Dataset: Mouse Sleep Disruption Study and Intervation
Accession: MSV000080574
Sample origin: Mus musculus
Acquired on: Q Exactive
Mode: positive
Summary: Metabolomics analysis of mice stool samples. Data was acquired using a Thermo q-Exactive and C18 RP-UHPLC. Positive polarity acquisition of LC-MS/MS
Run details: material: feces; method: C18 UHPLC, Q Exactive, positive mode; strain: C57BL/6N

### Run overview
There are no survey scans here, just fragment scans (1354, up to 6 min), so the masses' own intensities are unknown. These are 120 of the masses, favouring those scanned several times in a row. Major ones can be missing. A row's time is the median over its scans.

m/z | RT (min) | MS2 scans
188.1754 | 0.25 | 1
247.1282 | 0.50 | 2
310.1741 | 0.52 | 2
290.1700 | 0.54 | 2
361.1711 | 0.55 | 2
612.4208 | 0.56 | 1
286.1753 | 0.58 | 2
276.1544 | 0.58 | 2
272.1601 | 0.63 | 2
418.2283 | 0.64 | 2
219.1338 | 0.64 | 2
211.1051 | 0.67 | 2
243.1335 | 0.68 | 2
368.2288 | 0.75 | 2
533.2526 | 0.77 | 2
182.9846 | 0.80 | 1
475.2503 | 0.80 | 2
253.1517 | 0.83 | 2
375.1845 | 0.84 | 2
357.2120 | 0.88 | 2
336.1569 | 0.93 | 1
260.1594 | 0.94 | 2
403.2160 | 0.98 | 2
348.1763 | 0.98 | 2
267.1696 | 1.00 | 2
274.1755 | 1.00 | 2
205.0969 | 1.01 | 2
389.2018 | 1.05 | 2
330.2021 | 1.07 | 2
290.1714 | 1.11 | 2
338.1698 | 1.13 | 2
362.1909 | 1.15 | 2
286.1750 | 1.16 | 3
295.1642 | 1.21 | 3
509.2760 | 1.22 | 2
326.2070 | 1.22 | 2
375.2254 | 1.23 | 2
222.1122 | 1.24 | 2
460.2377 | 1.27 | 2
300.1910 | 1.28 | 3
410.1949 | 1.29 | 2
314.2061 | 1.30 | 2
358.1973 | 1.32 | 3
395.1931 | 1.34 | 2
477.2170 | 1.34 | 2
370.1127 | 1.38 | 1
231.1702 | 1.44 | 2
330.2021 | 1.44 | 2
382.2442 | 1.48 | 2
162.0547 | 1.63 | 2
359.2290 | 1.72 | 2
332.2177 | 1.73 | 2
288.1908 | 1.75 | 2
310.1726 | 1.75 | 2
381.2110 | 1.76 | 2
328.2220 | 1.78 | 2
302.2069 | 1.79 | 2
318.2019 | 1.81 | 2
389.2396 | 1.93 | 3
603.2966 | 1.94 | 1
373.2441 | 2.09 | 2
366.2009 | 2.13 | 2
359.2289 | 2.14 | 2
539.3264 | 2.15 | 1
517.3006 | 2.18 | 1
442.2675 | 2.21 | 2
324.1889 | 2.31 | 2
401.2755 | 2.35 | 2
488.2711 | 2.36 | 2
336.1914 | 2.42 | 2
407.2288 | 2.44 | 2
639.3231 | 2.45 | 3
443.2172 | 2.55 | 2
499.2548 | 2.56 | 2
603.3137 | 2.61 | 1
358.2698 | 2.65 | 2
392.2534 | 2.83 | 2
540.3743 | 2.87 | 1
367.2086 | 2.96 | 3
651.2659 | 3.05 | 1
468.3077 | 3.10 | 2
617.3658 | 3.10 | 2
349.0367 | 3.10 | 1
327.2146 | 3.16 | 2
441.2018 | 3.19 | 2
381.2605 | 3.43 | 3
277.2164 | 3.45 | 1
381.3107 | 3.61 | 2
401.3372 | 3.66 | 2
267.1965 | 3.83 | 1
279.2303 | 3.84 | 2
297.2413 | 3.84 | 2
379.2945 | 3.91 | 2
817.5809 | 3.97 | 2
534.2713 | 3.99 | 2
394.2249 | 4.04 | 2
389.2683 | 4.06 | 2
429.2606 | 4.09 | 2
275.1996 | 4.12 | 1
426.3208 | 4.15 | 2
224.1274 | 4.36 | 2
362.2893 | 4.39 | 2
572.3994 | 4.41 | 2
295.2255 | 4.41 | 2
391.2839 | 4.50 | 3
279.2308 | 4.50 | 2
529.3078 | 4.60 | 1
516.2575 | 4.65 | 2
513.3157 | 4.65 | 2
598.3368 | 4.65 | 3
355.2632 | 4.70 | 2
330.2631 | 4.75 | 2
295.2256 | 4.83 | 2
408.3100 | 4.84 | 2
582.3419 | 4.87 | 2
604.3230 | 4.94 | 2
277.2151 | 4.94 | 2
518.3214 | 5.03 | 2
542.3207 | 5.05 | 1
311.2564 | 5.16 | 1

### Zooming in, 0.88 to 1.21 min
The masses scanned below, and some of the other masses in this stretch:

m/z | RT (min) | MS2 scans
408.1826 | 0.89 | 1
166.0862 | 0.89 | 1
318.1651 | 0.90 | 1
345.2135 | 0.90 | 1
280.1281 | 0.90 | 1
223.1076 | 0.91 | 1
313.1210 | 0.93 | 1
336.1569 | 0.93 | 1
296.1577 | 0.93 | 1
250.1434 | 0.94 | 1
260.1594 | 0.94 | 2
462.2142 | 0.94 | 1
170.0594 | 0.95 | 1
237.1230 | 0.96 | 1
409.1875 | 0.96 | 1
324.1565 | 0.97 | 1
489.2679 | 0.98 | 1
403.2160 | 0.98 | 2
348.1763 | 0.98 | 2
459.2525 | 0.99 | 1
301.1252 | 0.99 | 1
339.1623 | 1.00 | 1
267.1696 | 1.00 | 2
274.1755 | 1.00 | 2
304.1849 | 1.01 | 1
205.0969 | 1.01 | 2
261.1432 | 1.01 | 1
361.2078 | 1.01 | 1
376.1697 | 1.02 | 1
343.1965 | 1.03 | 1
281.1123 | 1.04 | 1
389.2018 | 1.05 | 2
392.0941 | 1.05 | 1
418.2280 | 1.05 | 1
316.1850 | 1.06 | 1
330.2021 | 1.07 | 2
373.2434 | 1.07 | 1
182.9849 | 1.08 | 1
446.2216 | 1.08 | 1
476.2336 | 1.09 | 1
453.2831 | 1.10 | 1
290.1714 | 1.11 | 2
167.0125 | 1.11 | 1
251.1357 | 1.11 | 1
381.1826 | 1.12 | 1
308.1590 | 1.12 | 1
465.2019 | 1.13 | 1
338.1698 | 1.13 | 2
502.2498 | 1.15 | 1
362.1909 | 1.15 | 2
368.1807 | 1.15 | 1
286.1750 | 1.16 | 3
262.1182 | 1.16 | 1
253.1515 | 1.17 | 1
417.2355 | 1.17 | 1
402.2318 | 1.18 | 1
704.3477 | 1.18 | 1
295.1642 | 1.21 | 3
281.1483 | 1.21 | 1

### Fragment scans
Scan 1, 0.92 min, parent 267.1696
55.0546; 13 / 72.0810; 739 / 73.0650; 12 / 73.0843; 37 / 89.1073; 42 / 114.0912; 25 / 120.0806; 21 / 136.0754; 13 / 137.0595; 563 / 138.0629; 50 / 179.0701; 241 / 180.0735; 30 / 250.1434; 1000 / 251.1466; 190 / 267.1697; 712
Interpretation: [M+H]+ of C14H22N2O3, probably COc1cc(CCC(=O)NCCCCN)ccc1O. Confidence 0.76.
Peak assignments:
- 72.0810 C4H10N+ from *CCCCN
- 89.1073 C4H13N2+ from *NCCCCN
- 137.0595 C8H9O2+ from *Cc1ccc(O)c(OC)c1
- 179.0701 C10H11O3+ from *C(=O)CCc1ccc(O)c(OC)c1
- 250.1434 C14H20NO3+
- 267.1697 C14H23N2O3+ (precursor)
Possible structures for C14H22N2O3 [M+H]+ (probability):
- COc1cc(CCC(=O)NCCCCN)ccc1O: 0.76
- none of these: 0.24

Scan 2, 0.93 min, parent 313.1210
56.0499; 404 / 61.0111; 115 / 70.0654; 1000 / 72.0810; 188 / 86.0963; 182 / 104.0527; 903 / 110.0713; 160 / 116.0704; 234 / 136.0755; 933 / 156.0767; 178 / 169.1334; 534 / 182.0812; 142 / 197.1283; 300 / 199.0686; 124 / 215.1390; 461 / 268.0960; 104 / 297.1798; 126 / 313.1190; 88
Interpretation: Ion C14H21N2O4S+, likely [M+H]+ of C14H20N2O4S; structure open. Confidence 0.88.
Peak assignments:
- 56.0499 C3H6N+
- 61.0111 C2H5S+
- 70.0654 C4H8N+
- 72.0810 C4H10N+
- 86.0963 C5H12N+
- 104.0527 C4H10NS+
- 116.0704 C5H10NO2+
- 136.0755 C8H10NO+
- 169.1334 C9H17N2O+
- 182.0812 C9H12NO3+
- 197.1283 C10H17N2O2+
- 215.1390 C10H19N2O3+
- 313.1190 C14H21N2O4S+ (precursor)
Possible structures for C14H20N2O4S [M+H]+ (probability):
- Methionyl-tyrosine, CSCCC(N)C(=O)NC(Cc1ccc(O)cc1)C(=O)O: 0.49
- Tyr-Met, CSCCC(NC(=O)C(N)Cc1ccc(O)cc1)C(=O)O: 0.04
- none of these: 0.47

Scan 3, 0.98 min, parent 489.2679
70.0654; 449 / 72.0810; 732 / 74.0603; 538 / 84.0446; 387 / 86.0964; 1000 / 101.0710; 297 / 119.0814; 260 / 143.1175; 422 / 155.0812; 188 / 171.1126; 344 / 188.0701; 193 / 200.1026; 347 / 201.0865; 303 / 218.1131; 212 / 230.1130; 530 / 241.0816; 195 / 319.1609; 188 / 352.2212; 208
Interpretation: Ion C20H37N6O8+, likely [M+H]+ of C20H36N6O8; structure open. Confidence 0.76.
Peak assignments:
- 70.0654 C4H8N+
- 72.0810 C4H10N+
- 74.0603 C3H8NO+
- 84.0446 C4H6NO+
- 86.0964 C5H12N+
- 101.0710 C4H9N2O+
- 119.0814 C4H11N2O2+
- 143.1175 C7H15N2O+
- 155.0812 C7H11N2O2+
- 171.1126 C8H15N2O2+
- 188.0701 C11H10NO2+
- 200.1026 C8H14N3O3+
- 201.0865 C8H13N2O4+
- 218.1131 C8H16N3O4+
- 230.1130 C9H16N3O4+
- 319.1609 C12H23N4O6+

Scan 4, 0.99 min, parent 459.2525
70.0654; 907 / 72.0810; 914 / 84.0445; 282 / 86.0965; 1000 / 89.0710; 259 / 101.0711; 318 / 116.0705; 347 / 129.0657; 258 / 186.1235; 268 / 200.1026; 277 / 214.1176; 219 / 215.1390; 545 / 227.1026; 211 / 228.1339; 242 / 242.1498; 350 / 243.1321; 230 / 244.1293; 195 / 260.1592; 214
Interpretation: Ion C19H35N6O7+, likely [M+H]+ of C19H34N6O7; structure open. A better scan would help confirm this. Confidence 0.78.
Peak assignments:
- 70.0654 C4H8N+
- 72.0810 C4H10N+
- 84.0445 C4H6NO+
- 86.0965 C5H12N+
- 89.0710 C3H9N2O+
- 101.0711 C4H9N2O+
- 116.0705 C5H10NO2+
- 129.0657 C5H9N2O2+
- 186.1235 C8H16N3O2+
- 200.1026 C8H14N3O3+
- 214.1176 C9H16N3O3+
- 215.1390 C10H19N2O3+
- 228.1339 C10H18N3O3+
- 242.1498 C11H20N3O3+
- 244.1293 C10H18N3O4+
- 260.1592 C11H22N3O4+

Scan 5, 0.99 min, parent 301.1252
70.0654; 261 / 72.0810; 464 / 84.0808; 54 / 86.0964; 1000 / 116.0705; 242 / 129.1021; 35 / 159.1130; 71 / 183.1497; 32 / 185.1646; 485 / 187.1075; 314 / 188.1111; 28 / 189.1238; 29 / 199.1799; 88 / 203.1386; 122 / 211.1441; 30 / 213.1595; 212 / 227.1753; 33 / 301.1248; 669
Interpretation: Low-mass fragments fit 116.0705 C5H10NO2+, 86.0964 C5H12N+, 84.0808 C5H10N+, 72.0810 C4H10N+, 70.0654 C4H8N+. Often a marker: 86.0964 (leucine or isoleucine immonium), 70.0654 (proline immonium); isomers are possible.

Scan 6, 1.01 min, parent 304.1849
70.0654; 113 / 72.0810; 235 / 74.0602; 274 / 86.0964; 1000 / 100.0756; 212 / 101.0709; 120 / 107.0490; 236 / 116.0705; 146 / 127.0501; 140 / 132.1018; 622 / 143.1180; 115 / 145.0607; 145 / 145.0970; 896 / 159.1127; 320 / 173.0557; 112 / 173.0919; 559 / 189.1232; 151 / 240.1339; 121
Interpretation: Ion C13H26N3O5+, likely [M+H]+ of C13H25N3O5; structure open. Confidence 0.96. Class: Polypeptides.
Peak assignments:
- 70.0654 C4H8N+
- 72.0810 C4H10N+
- 74.0602 C3H8NO+
- 86.0964 C5H12N+
- 100.0756 C5H10NO+
- 101.0709 C4H9N2O+
- 107.0490 C7H7O+
- 116.0705 C5H10NO2+
- 127.0501 C5H7N2O2+
- 132.1018 C6H14NO2+
- 143.1180 C7H15N2O+
- 145.0607 C5H9N2O3+
- 145.0970 C6H13N2O2+
- 159.1127 C7H15N2O2+
- 173.0557 C6H9N2O4+
- 173.0919 C7H13N2O3+
- 189.1232 C8H17N2O3+
- 240.1339 C11H18N3O3+
Possible structures for C13H25N3O5 [M+H]+ (probability):
- Thr-Ala-Ile, CCC(C)C(NC(=O)C(C)NC(=O)C(N)C(C)O)C(=O)O: 0.26
- Thr-Ala-Leu, CC(C)CC(NC(=O)C(C)NC(=O)C(N)C(C)O)C(=O)O: 0.09
- none of these: 0.65

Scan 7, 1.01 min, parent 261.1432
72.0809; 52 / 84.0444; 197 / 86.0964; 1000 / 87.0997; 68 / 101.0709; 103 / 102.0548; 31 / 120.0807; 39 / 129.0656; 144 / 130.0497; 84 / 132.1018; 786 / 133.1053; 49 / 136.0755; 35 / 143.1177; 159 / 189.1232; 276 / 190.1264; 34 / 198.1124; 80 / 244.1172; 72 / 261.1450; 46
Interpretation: C11H20N2O5, [M+H]+: gamma-Glutamylleucine or an isomer (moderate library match). CC(C)CC(NC(=O)CCC(N)C(=O)O)C(=O)O.
Peak assignments:
- 84.0444 C4H6NO+
- 86.0964 C5H12N+
- 102.0548 C4H8NO2+
- 130.0497 C5H8NO3+
- 132.1018 C6H14NO2+
- 198.1124 C10H16NO3+
- 244.1172 C11H18NO5+
- 261.1450 C11H21N2O5+ (precursor)

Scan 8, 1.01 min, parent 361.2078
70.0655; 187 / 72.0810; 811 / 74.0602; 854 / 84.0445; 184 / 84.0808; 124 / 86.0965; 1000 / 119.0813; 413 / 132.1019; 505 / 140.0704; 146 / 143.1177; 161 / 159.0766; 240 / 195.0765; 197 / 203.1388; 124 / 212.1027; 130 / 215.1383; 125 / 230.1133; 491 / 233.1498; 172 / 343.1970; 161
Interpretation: [M+H]+ of C15H28N4O6; a weak lead is Gln-Thr-Leu, CC(C)CC(NC(=O)C(NC(=O)C(N)CCC(N)=O)C(C)O)C(=O)O or something close to it. Confidence 0.51.
Peak assignments:
- 70.0655 C4H8N+
- 72.0810 C4H10N+
- 74.0602 C3H8NO+
- 84.0445 C4H6NO+
- 84.0808 C5H10N+
- 86.0965 C5H12N+
- 119.0813 C4H11N2O2+
- 132.1019 C6H14NO2+
- 140.0704 C7H10NO2+
- 143.1177 C7H15N2O+
- 159.0766 C6H11N2O3+
- 195.0765 C9H11N2O3+
- 203.1388 C9H19N2O3+
- 212.1027 C9H14N3O3+
- 215.1383 C10H19N2O3+
- 230.1133 C9H16N3O4+
- 233.1498 C10H21N2O4+
- 343.1970 C15H27N4O5+
Possible structures for C15H28N4O6 [M+H]+ (probability):
- Gln-Thr-Leu, CC(C)CC(NC(=O)C(NC(=O)C(N)CCC(N)=O)C(C)O)C(=O)O: 0.30
- Gln-Thr-Ile, CCC(C)C(NC(=O)C(NC(=O)C(N)CCC(N)=O)C(C)O)C(=O)O: 0.11
- none of these: 0.59

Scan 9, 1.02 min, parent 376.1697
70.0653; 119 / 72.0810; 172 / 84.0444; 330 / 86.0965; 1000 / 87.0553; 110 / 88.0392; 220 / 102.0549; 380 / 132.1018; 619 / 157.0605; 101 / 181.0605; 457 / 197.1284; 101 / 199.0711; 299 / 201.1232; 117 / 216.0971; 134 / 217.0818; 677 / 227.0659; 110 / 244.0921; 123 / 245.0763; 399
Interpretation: Ion C15H26N3O8+, likely [M+H]+ of C15H25N3O8; structure open. Confidence 0.96. Class: Polypeptides.
Peak assignments:
- 70.0653 C4H8N+
- 72.0810 C4H10N+
- 84.0444 C4H6NO+
- 86.0965 C5H12N+
- 87.0553 C3H7N2O+
- 88.0392 C3H6NO2+
- 102.0549 C4H8NO2+
- 132.1018 C6H14NO2+
- 157.0605 C6H9N2O3+
- 181.0605 C8H9N2O3+
- 197.1284 C10H17N2O2+
- 199.0711 C8H11N2O4+
- 201.1232 C9H17N2O3+
- 216.0971 C8H14N3O4+
- 217.0818 C8H13N2O5+
- 227.0659 C9H11N2O5+
- 244.0921 C9H14N3O5+
- 245.0763 C9H13N2O6+
Possible structures for C15H25N3O8 [M+H]+ (probability):
- Asp-Glu-Leu, CC(C)CC(NC(=O)C(CCC(=O)O)NC(=O)C(N)CC(=O)O)C(=O)O: 0.10
- Asp-Glu-Ile, CCC(C)C(NC(=O)C(CCC(=O)O)NC(=O)C(N)CC(=O)O)C(=O)O: 0.07
- Glu-Asp-Ile, CCC(C)C(NC(=O)C(CC(=O)O)NC(=O)C(N)CCC(=O)O)C(=O)O: 0.04
- none of these: 0.79

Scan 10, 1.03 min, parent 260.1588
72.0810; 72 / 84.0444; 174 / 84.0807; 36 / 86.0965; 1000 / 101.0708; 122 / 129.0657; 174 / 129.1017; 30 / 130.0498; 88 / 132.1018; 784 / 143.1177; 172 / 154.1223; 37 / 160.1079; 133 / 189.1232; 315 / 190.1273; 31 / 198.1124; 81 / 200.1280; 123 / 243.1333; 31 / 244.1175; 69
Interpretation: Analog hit: Gly-Ile | CCC(C)C(NC(=O)CN)C(=O)O | [M+H]+ | delta +71.0371 | +C3H5NO. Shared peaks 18, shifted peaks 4. Ion C11H22N3O4+, neutral C11H21N3O4. The scaffold is a hypothesis.
Peak assignments:
- 72.0810 C4H10N+
- 84.0444 C4H6NO+
- 84.0807 C5H10N+
- 86.0965 C5H12N+
- 129.1017 C6H13N2O+
- 130.0498 C5H8NO3+
- 132.1018 C6H14NO2+
- 143.1177 C7H15N2O+
- 189.1232 C8H17N2O3+
- 243.1333 C11H19N2O4+

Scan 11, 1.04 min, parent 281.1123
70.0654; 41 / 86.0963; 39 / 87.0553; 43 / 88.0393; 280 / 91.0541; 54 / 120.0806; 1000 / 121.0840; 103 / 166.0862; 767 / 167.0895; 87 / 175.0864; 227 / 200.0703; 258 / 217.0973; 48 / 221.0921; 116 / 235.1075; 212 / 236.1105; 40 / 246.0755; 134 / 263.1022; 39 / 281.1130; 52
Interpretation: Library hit: Asp-Phe; C13H16N2O5; [M+H]+; NC(CC(=O)O)C(=O)NC(Cc1ccccc1)C(=O)O.
Peak assignments:
- 88.0393 C3H6NO2+
- 91.0541 C7H7+ benzyl/tropylium
- 120.0806 C8H10N+ phenylalanine immonium
- 166.0862 C9H12NO2+ from *NC(Cc1ccccc1)C(=O)O
- 175.0864 C10H11N2O+
- 200.0703 C12H10NO2+
- 217.0973 C12H13N2O2+
- 221.0921 C11H13N2O3+ from *C(N)C(=O)NC(Cc1ccccc1)C(=O)O
- 235.1075 C12H15N2O3+
- 246.0755 C13H12NO4+
- 263.1022 C13H15N2O4+
- 281.1130 C13H17N2O5+ (precursor)

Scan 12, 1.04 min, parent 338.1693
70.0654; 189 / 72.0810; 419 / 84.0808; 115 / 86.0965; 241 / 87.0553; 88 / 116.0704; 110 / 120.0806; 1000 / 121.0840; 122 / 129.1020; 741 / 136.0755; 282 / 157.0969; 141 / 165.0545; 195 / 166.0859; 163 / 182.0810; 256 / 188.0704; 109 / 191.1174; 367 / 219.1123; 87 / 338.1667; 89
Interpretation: [M+H]+ of C16H23N3O5; a weak lead is Thr-Ala-Phe, CC(NC(=O)C(N)C(C)O)C(=O)NC(Cc1ccccc1)C(=O)O or something close to it. Confidence 0.51.
Peak assignments:
- 70.0654 C4H8N+
- 72.0810 C4H10N+
- 84.0808 C5H10N+
- 86.0965 C5H12N+
- 87.0553 C3H7N2O+
- 116.0704 C5H10NO2+
- 120.0806 C8H10N+
- 129.1020 C6H13N2O+
- 136.0755 C8H10NO+
- 157.0969 C7H13N2O2+
- 165.0545 C9H9O3+
- 166.0859 C9H12NO2+
- 182.0810 C9H12NO3+
- 188.0704 C11H10NO2+
- 191.1174 C11H15N2O+
- 219.1123 C12H15N2O2+
- 338.1667 C16H24N3O5+ (precursor)

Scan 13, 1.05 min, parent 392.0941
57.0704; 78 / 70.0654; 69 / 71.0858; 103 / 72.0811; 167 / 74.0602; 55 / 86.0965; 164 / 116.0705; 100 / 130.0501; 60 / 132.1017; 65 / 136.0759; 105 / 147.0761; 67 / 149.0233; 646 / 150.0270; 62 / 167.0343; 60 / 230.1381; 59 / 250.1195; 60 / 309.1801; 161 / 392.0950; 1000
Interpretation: Low-mass fragments fit 147.0761 C5H11N2O3+, 136.0759 C8H10NO+, 130.0501 C5H8NO3+, 116.0705 C5H10NO2+, 86.0965 C5H12N+, 74.0602 C3H8NO+, 72.0811 C4H10N+, 71.0858 C5H11+, 70.0654 C4H8N+, 57.0704 C4H9+. Often a marker: 136.0759 (tyrosine immonium), 86.0965 (leucine or isoleucine immonium); isomers are possible.

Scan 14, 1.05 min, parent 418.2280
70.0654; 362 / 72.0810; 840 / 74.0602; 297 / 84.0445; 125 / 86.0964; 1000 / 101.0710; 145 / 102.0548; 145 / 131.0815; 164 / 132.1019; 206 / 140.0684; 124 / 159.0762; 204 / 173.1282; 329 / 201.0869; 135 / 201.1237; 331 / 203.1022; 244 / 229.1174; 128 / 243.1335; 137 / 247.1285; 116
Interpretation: Tentative composition C17H32N5O7+. A better scan would help confirm this. Confidence 0.70.
Peak assignments:
- 70.0654 C4H8N+
- 72.0810 C4H10N+
- 74.0602 C3H8NO+
- 84.0445 C4H6NO+
- 86.0964 C5H12N+
- 101.0710 C4H9N2O+
- 102.0548 C4H8NO2+
- 131.0815 C5H11N2O2+
- 132.1019 C6H14NO2+
- 140.0684 C5H8N4O+•
- 159.0762 C6H11N2O3+
- 173.1282 C8H17N2O2+
- 201.0869 C8H13N2O4+
- 201.1237 C9H17N2O3+
- 203.1022 C8H15N2O4+
- 229.1174 C10H17N2O4+
- 243.1335 C11H19N2O4+
- 247.1285 C10H19N2O5+

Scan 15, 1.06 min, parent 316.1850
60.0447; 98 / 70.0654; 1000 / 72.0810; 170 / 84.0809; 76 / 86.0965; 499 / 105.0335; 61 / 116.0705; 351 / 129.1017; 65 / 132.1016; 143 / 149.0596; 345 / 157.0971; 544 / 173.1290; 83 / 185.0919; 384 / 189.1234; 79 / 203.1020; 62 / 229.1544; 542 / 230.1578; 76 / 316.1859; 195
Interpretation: Ion C14H26N3O5+, likely [M+H]+ of C14H25N3O5; structure open. Confidence 0.96.
Peak assignments:
- 60.0447 C2H6NO+
- 70.0654 C4H8N+
- 72.0810 C4H10N+
- 84.0809 C5H10N+
- 86.0965 C5H12N+
- 105.0335 C7H5O+
- 116.0705 C5H10NO2+
- 129.1017 C6H13N2O+
- 132.1016 C6H14NO2+
- 149.0596 C9H9O2+
- 157.0971 C7H13N2O2+
- 173.1290 C8H17N2O2+
- 185.0919 C8H13N2O3+
- 189.1234 C8H17N2O3+
- 203.1020 C8H15N2O4+
- 229.1544 C11H21N2O3+
- 316.1859 C14H26N3O5+ (precursor)
Possible structures for C14H25N3O5 [M+H]+ (probability):
- Ser-Pro-Leu, CC(C)CC(NC(=O)C1CCCN1C(=O)C(N)CO)C(=O)O: 0.12
- Ser-Pro-Ile, CCC(C)C(NC(=O)C1CCCN1C(=O)C(N)CO)C(=O)O: 0.06
- none of these: 0.82

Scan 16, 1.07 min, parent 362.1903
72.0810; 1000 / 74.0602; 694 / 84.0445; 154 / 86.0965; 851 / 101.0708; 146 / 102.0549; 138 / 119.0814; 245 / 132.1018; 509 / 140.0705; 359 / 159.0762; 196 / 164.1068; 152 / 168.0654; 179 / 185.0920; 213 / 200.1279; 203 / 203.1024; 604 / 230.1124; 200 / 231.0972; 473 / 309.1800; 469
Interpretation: Ion C15H28N3O7+, likely [M+H]+ of C15H27N3O7; structure open. Confidence 0.93.
Peak assignments:
- 72.0810 C4H10N+
- 74.0602 C3H8NO+
- 84.0445 C4H6NO+
- 86.0965 C5H12N+
- 101.0708 C4H9N2O+
- 102.0549 C4H8NO2+
- 119.0814 C4H11N2O2+
- 132.1018 C6H14NO2+
- 140.0705 C7H10NO2+
- 159.0762 C6H11N2O3+
- 164.1068 C10H14NO+
- 168.0654 C8H10NO3+
- 185.0920 C8H13N2O3+
- 200.1279 C10H18NO3+
- 203.1024 C8H15N2O4+
- 230.1124 C9H16N3O4+
- 231.0972 C9H15N2O5+
Possible structures for C15H27N3O7 [M+H]+ (probability):
- Thr-Glu-Leu, CC(C)CC(NC(=O)C(CCC(=O)O)NC(=O)C(N)C(C)O)C(=O)O: 0.25
- Thr-Glu-Ile, CCC(C)C(NC(=O)C(CCC(=O)O)NC(=O)C(N)C(C)O)C(=O)O: 0.09
- none of these: 0.66

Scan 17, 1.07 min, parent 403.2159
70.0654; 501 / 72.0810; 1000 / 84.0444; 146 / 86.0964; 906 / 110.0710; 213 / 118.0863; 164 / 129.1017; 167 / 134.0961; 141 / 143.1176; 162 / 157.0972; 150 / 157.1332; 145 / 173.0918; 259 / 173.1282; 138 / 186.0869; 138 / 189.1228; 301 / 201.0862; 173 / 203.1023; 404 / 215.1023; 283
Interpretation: Ion C17H31N4O7+, likely [M+H]+ of C17H30N4O7; structure open. Confidence 0.97.
Peak assignments:
- 70.0654 C4H8N+
- 72.0810 C4H10N+
- 84.0444 C4H6NO+
- 86.0964 C5H12N+
- 110.0710 C5H8N3+
- 118.0863 C5H12NO2+
- 129.1017 C6H13N2O+
- 134.0961 C9H12N+
- 143.1176 C7H15N2O+
- 157.0972 C7H13N2O2+
- 157.1332 C8H17N2O+
- 173.0918 C7H13N2O3+
- 173.1282 C8H17N2O2+
- 186.0869 C7H12N3O3+
- 189.1228 C8H17N2O3+
- 201.0862 C8H13N2O4+
- 203.1023 C8H15N2O4+
- 215.1023 C9H15N2O4+

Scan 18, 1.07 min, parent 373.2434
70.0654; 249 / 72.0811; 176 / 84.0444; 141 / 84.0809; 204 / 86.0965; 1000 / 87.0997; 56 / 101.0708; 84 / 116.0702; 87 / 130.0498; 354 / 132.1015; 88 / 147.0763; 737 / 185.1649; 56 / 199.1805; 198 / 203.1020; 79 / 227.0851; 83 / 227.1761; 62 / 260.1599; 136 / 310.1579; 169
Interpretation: [M+H]+ of C17H32N4O5; a weak lead is Ile-Ile-Gln, CCC(C)C(N)C(=O)NC(C(=O)NC(CCC(N)=O)C(=O)O)C(C)CC or something close to it. Confidence 0.52.
Peak assignments:
- 70.0654 C4H8N+
- 72.0811 C4H10N+
- 84.0444 C4H6NO+
- 84.0809 C5H10N+
- 86.0965 C5H12N+
- 101.0708 C4H9N2O+
- 116.0702 C5H10NO2+
- 130.0498 C5H8NO3+
- 132.1015 C6H14NO2+
- 147.0763 C5H11N2O3+
- 185.1649 C10H21N2O+
- 199.1805 C11H23N2O+
- 203.1020 C8H15N2O4+
- 227.1761 C12H23N2O2+
- 260.1599 C11H22N3O4+
Possible structures for C17H32N4O5 [M+H]+ (probability):
- Ile-Ile-Gln, CCC(C)C(N)C(=O)NC(C(=O)NC(CCC(N)=O)C(=O)O)C(C)CC: 0.12
- Ile-Leu-Gln, CCC(C)C(N)C(=O)NC(CC(C)C)C(=O)NC(CCC(N)=O)C(=O)O: 0.04
- Leu-Leu-Gln, CC(C)CC(N)C(=O)NC(CC(C)C)C(=O)NC(CCC(N)=O)C(=O)O: 0.03
- none of these: 0.81

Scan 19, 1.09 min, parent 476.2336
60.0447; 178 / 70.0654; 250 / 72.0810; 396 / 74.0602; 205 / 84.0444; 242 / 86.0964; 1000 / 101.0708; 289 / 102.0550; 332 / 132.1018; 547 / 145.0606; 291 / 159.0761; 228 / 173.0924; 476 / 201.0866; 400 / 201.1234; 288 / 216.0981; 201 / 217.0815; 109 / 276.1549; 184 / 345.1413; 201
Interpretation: Ion C19H34N5O9+, likely [M+H]+ of C19H33N5O9; structure open. Confidence 0.92.
Peak assignments:
- 60.0447 C2H6NO+
- 70.0654 C4H8N+
- 72.0810 C4H10N+
- 74.0602 C3H8NO+
- 84.0444 C4H6NO+
- 86.0964 C5H12N+
- 101.0708 C4H9N2O+
- 102.0550 C4H8NO2+
- 132.1018 C6H14NO2+
- 145.0606 C5H9N2O3+
- 159.0761 C6H11N2O3+
- 173.0924 C7H13N2O3+
- 201.0866 C8H13N2O4+
- 201.1234 C9H17N2O3+
- 216.0981 C8H14N3O4+
- 217.0815 C8H13N2O5+
- 276.1549 C11H22N3O5+
- 345.1413 C13H21N4O7+

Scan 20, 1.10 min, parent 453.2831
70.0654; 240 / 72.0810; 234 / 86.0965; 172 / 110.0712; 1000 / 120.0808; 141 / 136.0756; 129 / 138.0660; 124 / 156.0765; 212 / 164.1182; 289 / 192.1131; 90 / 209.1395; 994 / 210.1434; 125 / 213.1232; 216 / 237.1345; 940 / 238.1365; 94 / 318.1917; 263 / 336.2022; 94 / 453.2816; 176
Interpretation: Ion C21H37N6O5+, likely [M+H]+ of C21H36N6O5; structure open. Confidence 0.90.
Peak assignments:
- 70.0654 C4H8N+
- 72.0810 C4H10N+
- 86.0965 C5H12N+
- 110.0712 C5H8N3+
- 120.0808 C8H10N+
- 136.0756 C8H10NO+
- 138.0660 C6H8N3O+
- 156.0765 C6H10N3O2+
- 164.1182 C9H14N3+
- 192.1131 C10H14N3O+
- 209.1395 C10H17N4O+
- 213.1232 C10H17N2O3+
- 237.1345 C11H17N4O2+
- 318.1917 C16H24N5O2+
- 336.2022 C16H26N5O3+
- 453.2816 C21H37N6O5+ (precursor)
Possible structures for C21H36N6O5 [M+H]+ (probability):
- CC(C)C(NC(=O)C(NC(=O)C(NC(=O)C(N)Cc1cnc[nH]1)C(C)C)C(C)C)C(=O)O (in silico): 0.16
- none of these: 0.84

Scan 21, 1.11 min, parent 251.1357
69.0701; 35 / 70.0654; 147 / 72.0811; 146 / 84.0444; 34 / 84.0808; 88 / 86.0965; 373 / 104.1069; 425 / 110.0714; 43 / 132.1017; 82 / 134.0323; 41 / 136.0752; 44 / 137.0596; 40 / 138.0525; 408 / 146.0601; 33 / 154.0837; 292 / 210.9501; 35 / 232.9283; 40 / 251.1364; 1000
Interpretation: Ion C11H20N2NaO3+, likely [M+Na]+ of C11H20N2O3; structure open. Confidence 0.90.
Peak assignments:
- 69.0701 C5H9+
- 70.0654 C4H8N+
- 72.0811 C4H10N+
- 84.0444 C4H6NO+
- 84.0808 C5H10N+
- 86.0965 C5H12N+
- 104.1069 C5H14NO+
- 132.1017 C6H14NO2+
- 136.0752 C8H10NO+
- 137.0596 C8H9O2+
- 138.0525 C5H9NNaO2+
- 146.0601 C9H8NO+
- 154.0837 C6H13NNaO2+
- 251.1364 C11H20N2NaO3+ (precursor)

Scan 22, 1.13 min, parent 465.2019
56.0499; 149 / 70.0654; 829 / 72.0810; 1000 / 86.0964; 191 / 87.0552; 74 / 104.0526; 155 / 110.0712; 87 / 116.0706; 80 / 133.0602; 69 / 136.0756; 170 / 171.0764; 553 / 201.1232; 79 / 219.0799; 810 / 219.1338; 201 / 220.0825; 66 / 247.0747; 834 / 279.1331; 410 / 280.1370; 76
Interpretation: Ion C18H33N4O8S+, likely [M+H]+ of C18H32N4O8S; structure open. Confidence 0.96.
Peak assignments:
- 56.0499 C3H6N+
- 70.0654 C4H8N+
- 72.0810 C4H10N+
- 86.0964 C5H12N+
- 87.0552 C3H7N2O+
- 104.0526 C4H10NS+
- 110.0712 C5H8N3+
- 116.0706 C5H10NO2+
- 133.0602 C4H9N2O3+
- 136.0756 C8H10NO+
- 171.0764 C7H11N2O3+
- 201.1232 C9H17N2O3+
- 219.1338 C9H19N2O4+
- 279.1331 C14H19N2O4+
Possible structures for C18H32N4O8S [M+H]+ (probability):
- CSCCC(NC(=O)C(N)CC(=O)O)C(=O)NC(C(=O)NC(C(=O)O)C(C)O)C(C)C (in silico): 0.15
- none of these: 0.85

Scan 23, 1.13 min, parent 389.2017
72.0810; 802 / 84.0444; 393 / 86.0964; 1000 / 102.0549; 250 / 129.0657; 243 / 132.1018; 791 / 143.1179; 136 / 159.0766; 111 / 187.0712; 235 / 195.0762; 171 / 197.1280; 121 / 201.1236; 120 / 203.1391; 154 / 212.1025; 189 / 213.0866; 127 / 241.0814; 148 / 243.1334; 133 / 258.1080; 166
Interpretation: Ion C16H29N4O7+, likely [M+H]+ of C16H28N4O7; structure open. Confidence 0.98.
Peak assignments:
- 72.0810 C4H10N+
- 84.0444 C4H6NO+
- 86.0964 C5H12N+
- 102.0549 C4H8NO2+
- 129.0657 C5H9N2O2+
- 132.1018 C6H14NO2+
- 143.1179 C7H15N2O+
- 159.0766 C6H11N2O3+
- 187.0712 C7H11N2O4+
- 195.0762 C9H11N2O3+
- 197.1280 C10H17N2O2+
- 201.1236 C9H17N2O3+
- 203.1391 C9H19N2O3+
- 212.1025 C9H14N3O3+
- 213.0866 C9H13N2O4+
- 241.0814 C10H13N2O5+
- 243.1334 C11H19N2O4+
- 258.1080 C10H16N3O5+

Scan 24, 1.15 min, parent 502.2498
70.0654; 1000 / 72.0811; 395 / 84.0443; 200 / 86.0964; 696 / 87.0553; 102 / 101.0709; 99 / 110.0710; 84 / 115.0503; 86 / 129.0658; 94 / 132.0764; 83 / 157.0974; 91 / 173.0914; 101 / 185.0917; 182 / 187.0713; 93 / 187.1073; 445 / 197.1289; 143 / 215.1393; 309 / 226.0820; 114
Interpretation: Tentative composition C21H36N5O9+. The call may need more than this one scan. Confidence 0.62.
Peak assignments:
- 70.0654 C4H8N+
- 72.0811 C4H10N+
- 84.0443 C4H6NO+
- 86.0964 C5H12N+
- 87.0553 C3H7N2O+
- 101.0709 C4H9N2O+
- 110.0710 C5H8N3+
- 115.0503 C4H7N2O2+
- 129.0658 C5H9N2O2+
- 132.0764 C4H10N3O2+
- 157.0974 C7H13N2O2+
- 173.0914 C7H13N2O3+
- 185.0917 C8H13N2O3+
- 187.0713 C7H11N2O4+
- 187.1073 C8H15N2O3+
- 197.1289 C10H17N2O2+
- 215.1393 C10H19N2O3+
- 226.0820 C9H12N3O4+

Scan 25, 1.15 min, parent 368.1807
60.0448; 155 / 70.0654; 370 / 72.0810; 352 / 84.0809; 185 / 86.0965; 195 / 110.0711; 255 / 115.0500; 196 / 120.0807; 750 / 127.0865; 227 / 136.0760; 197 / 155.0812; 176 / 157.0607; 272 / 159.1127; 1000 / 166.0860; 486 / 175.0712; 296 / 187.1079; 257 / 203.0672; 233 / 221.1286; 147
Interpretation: [M+H]+ of C17H25N3O6; a weak lead is Ser-Val-Tyr, CC(C)C(NC(=O)C(N)CO)C(=O)NC(Cc1ccc(O)cc1)C(=O)O or something close to it. Confidence 0.52.
Peak assignments:
- 60.0448 C2H6NO+
- 70.0654 C4H8N+
- 72.0810 C4H10N+
- 84.0809 C5H10N+
- 86.0965 C5H12N+
- 110.0711 C5H8N3+
- 115.0500 C4H7N2O2+
- 120.0807 C8H10N+
- 127.0865 C6H11N2O+
- 136.0760 C8H10NO+
- 155.0812 C7H11N2O2+
- 157.0607 C6H9N2O3+
- 159.1127 C7H15N2O2+
- 166.0860 C9H12NO2+
- 175.0712 C6H11N2O4+
- 187.1079 C8H15N2O3+
- 203.0672 C7H11N2O5+
- 221.1286 C12H17N2O2+
Possible structures for C17H25N3O6 [M+H]+ (probability):
- Ser-Val-Tyr, CC(C)C(NC(=O)C(N)CO)C(=O)NC(Cc1ccc(O)cc1)C(=O)O: 0.28
- Val-Ser-Tyr, CC(C)C(N)C(=O)NC(CO)C(=O)NC(Cc1ccc(O)cc1)C(=O)O: 0.05
- none of these: 0.67

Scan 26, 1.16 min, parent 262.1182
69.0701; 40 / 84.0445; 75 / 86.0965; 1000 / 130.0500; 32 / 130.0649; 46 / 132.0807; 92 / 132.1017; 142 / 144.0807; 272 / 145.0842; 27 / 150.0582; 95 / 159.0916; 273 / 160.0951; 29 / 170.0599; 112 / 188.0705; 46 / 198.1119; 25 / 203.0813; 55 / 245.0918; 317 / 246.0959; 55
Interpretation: [M+H]+ of C13H15N3O3; probably Trp-gly, NC(Cc1c[nH]c2ccccc12)C(=O)NCC(=O)O or a near isomer. Confidence 0.78.
Peak assignments:
- 69.0701 C5H9+
- 84.0445 C4H6NO+
- 86.0965 C5H12N+
- 130.0649 C9H8N+
- 132.0807 C9H10N+
- 144.0807 C10H10N+
- 159.0916 C10H11N2+
- 170.0599 C11H8NO+
- 188.0705 C11H10NO2+
- 203.0813 C11H11N2O2+
- 245.0918 C13H13N2O3+

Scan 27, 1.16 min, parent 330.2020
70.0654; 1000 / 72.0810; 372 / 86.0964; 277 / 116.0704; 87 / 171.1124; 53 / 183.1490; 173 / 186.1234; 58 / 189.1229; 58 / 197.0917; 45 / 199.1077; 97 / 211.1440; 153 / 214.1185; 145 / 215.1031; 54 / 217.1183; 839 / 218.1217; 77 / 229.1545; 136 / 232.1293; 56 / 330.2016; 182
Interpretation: Ion C15H28N3O5+, likely [M+H]+ of C15H27N3O5; structure open. Confidence 0.83.
Peak assignments:
- 70.0654 C4H8N+
- 72.0810 C4H10N+
- 86.0964 C5H12N+
- 116.0704 C5H10NO2+
- 171.1124 C8H15N2O2+
- 183.1490 C10H19N2O+
- 186.1234 C8H16N3O2+
- 189.1229 C8H17N2O3+
- 197.0917 C9H13N2O3+
- 199.1077 C9H15N2O3+
- 211.1440 C11H19N2O2+
- 214.1185 C9H16N3O3+
- 215.1031 C9H15N2O4+
- 217.1183 C9H17N2O4+
- 229.1545 C11H21N2O3+
- 232.1293 C9H18N3O4+
- 330.2016 C15H28N3O5+ (precursor)

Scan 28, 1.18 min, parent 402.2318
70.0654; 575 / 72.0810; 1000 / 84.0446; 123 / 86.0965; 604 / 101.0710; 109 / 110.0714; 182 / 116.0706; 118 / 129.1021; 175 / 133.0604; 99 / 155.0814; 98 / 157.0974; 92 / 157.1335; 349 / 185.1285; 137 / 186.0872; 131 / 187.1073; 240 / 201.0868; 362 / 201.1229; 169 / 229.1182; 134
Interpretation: Low-mass fragments fit 116.0706 C5H10NO2+, 101.0710 C4H9N2O+, 86.0965 C5H12N+, 84.0446 C4H6NO+, 72.0810 C4H10N+, 70.0654 C4H8N+. Often a marker: 86.0965 (leucine or isoleucine immonium), 70.0654 (proline immonium); isomers are possible.

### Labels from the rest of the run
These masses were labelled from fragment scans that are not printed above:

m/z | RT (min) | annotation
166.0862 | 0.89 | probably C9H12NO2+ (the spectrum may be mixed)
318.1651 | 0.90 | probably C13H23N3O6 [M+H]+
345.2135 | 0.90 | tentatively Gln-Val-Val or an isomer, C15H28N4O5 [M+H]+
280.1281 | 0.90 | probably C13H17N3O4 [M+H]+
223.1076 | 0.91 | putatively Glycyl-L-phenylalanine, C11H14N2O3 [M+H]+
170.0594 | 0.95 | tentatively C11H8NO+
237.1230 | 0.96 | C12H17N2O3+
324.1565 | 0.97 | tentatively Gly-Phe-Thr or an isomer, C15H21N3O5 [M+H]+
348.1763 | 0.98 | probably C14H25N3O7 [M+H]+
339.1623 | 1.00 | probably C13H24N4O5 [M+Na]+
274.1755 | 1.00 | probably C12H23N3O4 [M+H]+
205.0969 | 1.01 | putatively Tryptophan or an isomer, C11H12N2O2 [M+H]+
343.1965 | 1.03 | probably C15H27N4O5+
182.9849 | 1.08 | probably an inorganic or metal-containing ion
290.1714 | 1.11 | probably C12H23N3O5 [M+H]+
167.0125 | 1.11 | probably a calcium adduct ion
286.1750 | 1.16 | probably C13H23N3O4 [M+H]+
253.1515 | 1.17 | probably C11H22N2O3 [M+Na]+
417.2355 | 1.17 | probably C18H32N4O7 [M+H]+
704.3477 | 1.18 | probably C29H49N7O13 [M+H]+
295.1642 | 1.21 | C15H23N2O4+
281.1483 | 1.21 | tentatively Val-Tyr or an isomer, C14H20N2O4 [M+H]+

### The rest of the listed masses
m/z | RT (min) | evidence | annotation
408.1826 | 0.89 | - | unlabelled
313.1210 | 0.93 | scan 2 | probably C14H20N2O4S [M+H]+
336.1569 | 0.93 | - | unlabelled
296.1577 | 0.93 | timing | probably [M+Na]+ of the molecule that gives 274.1755 (C12H23N3O4)
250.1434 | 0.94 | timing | probably [M+H-NH3]+ of the molecule that gives 267.1696 (likely COc1cc(CCC(=O)NCCCCN)ccc1O)
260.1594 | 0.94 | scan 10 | probably C11H21N3O4 [M+H]+
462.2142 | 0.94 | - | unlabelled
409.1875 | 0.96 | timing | probably [2M+H]+ of the molecule that gives 205.0969 (putatively Tryptophan or an isomer)
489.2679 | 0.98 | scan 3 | probably C20H36N6O8 [M+H]+
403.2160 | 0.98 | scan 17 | probably C17H30N4O7 [M+H]+
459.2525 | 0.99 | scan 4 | probably C19H34N6O7 [M+H]+
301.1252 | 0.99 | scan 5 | unlabelled
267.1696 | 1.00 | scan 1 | likely COc1cc(CCC(=O)NCCCCN)ccc1O, C14H22N2O3 [M+H]+
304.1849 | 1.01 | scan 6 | probably C13H25N3O5 [M+H]+
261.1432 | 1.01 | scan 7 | tentatively gamma-Glutamylleucine or an isomer, C11H20N2O5 [M+H]+
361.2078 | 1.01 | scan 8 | tentatively Gln-Thr-Leu or an isomer, C15H28N4O6 [M+H]+
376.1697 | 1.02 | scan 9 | probably C15H25N3O8 [M+H]+
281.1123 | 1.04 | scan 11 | putatively Asp-Phe, C13H16N2O5 [M+H]+
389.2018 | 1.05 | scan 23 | probably C16H28N4O7 [M+H]+
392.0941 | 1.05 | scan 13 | unlabelled
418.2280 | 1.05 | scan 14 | tentatively C17H32N5O7+
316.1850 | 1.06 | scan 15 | probably C14H25N3O5 [M+H]+
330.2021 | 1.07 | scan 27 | probably C15H27N3O5 [M+H]+
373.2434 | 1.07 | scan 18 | tentatively Ile-Ile-Gln or an isomer, C17H32N4O5 [M+H]+
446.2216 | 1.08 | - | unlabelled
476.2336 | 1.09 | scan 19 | probably C19H33N5O9 [M+H]+
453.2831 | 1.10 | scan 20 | probably C21H36N6O5 [M+H]+
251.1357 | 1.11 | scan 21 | probably C11H20N2O3 [M+Na]+
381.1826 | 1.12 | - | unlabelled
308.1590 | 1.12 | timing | probably [M+Na]+ of the molecule that gives 286.1750 (C13H23N3O4)
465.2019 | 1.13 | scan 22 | probably C18H32N4O8S [M+H]+
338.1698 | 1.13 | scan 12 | tentatively Thr-Ala-Phe or an isomer, C16H23N3O5 [M+H]+
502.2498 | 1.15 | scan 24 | tentatively C21H36N5O9+
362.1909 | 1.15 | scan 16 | probably C15H27N3O7 [M+H]+
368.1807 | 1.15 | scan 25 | tentatively Ser-Val-Tyr or an isomer, C17H25N3O6 [M+H]+
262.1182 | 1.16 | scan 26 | likely Trp-gly or an isomer, C13H15N3O3 [M+H]+
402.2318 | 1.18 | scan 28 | unlabelled

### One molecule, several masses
- At 1.00 min, 2 masses probably come from one molecule, likely COc1cc(CCC(=O)NCCCCN)ccc1O (C14H22N2O3): 267.1696 [M+H]+ and 250.1434 [M+H-NH3]+.
- At 1.00 min, 2 masses probably come from one molecule, C12H23N3O4: 274.1755 [M+H]+ and 296.1577 [M+Na]+.
- At 1.01 min, 2 masses probably come from one molecule, putatively Tryptophan or an isomer (C11H12N2O2): 205.0969 [M+H]+ and 409.1875 [2M+H]+.
- At 1.16 min, 2 masses probably come from one molecule, C13H23N3O4: 286.1750 [M+H]+ and 308.1590 [M+Na]+.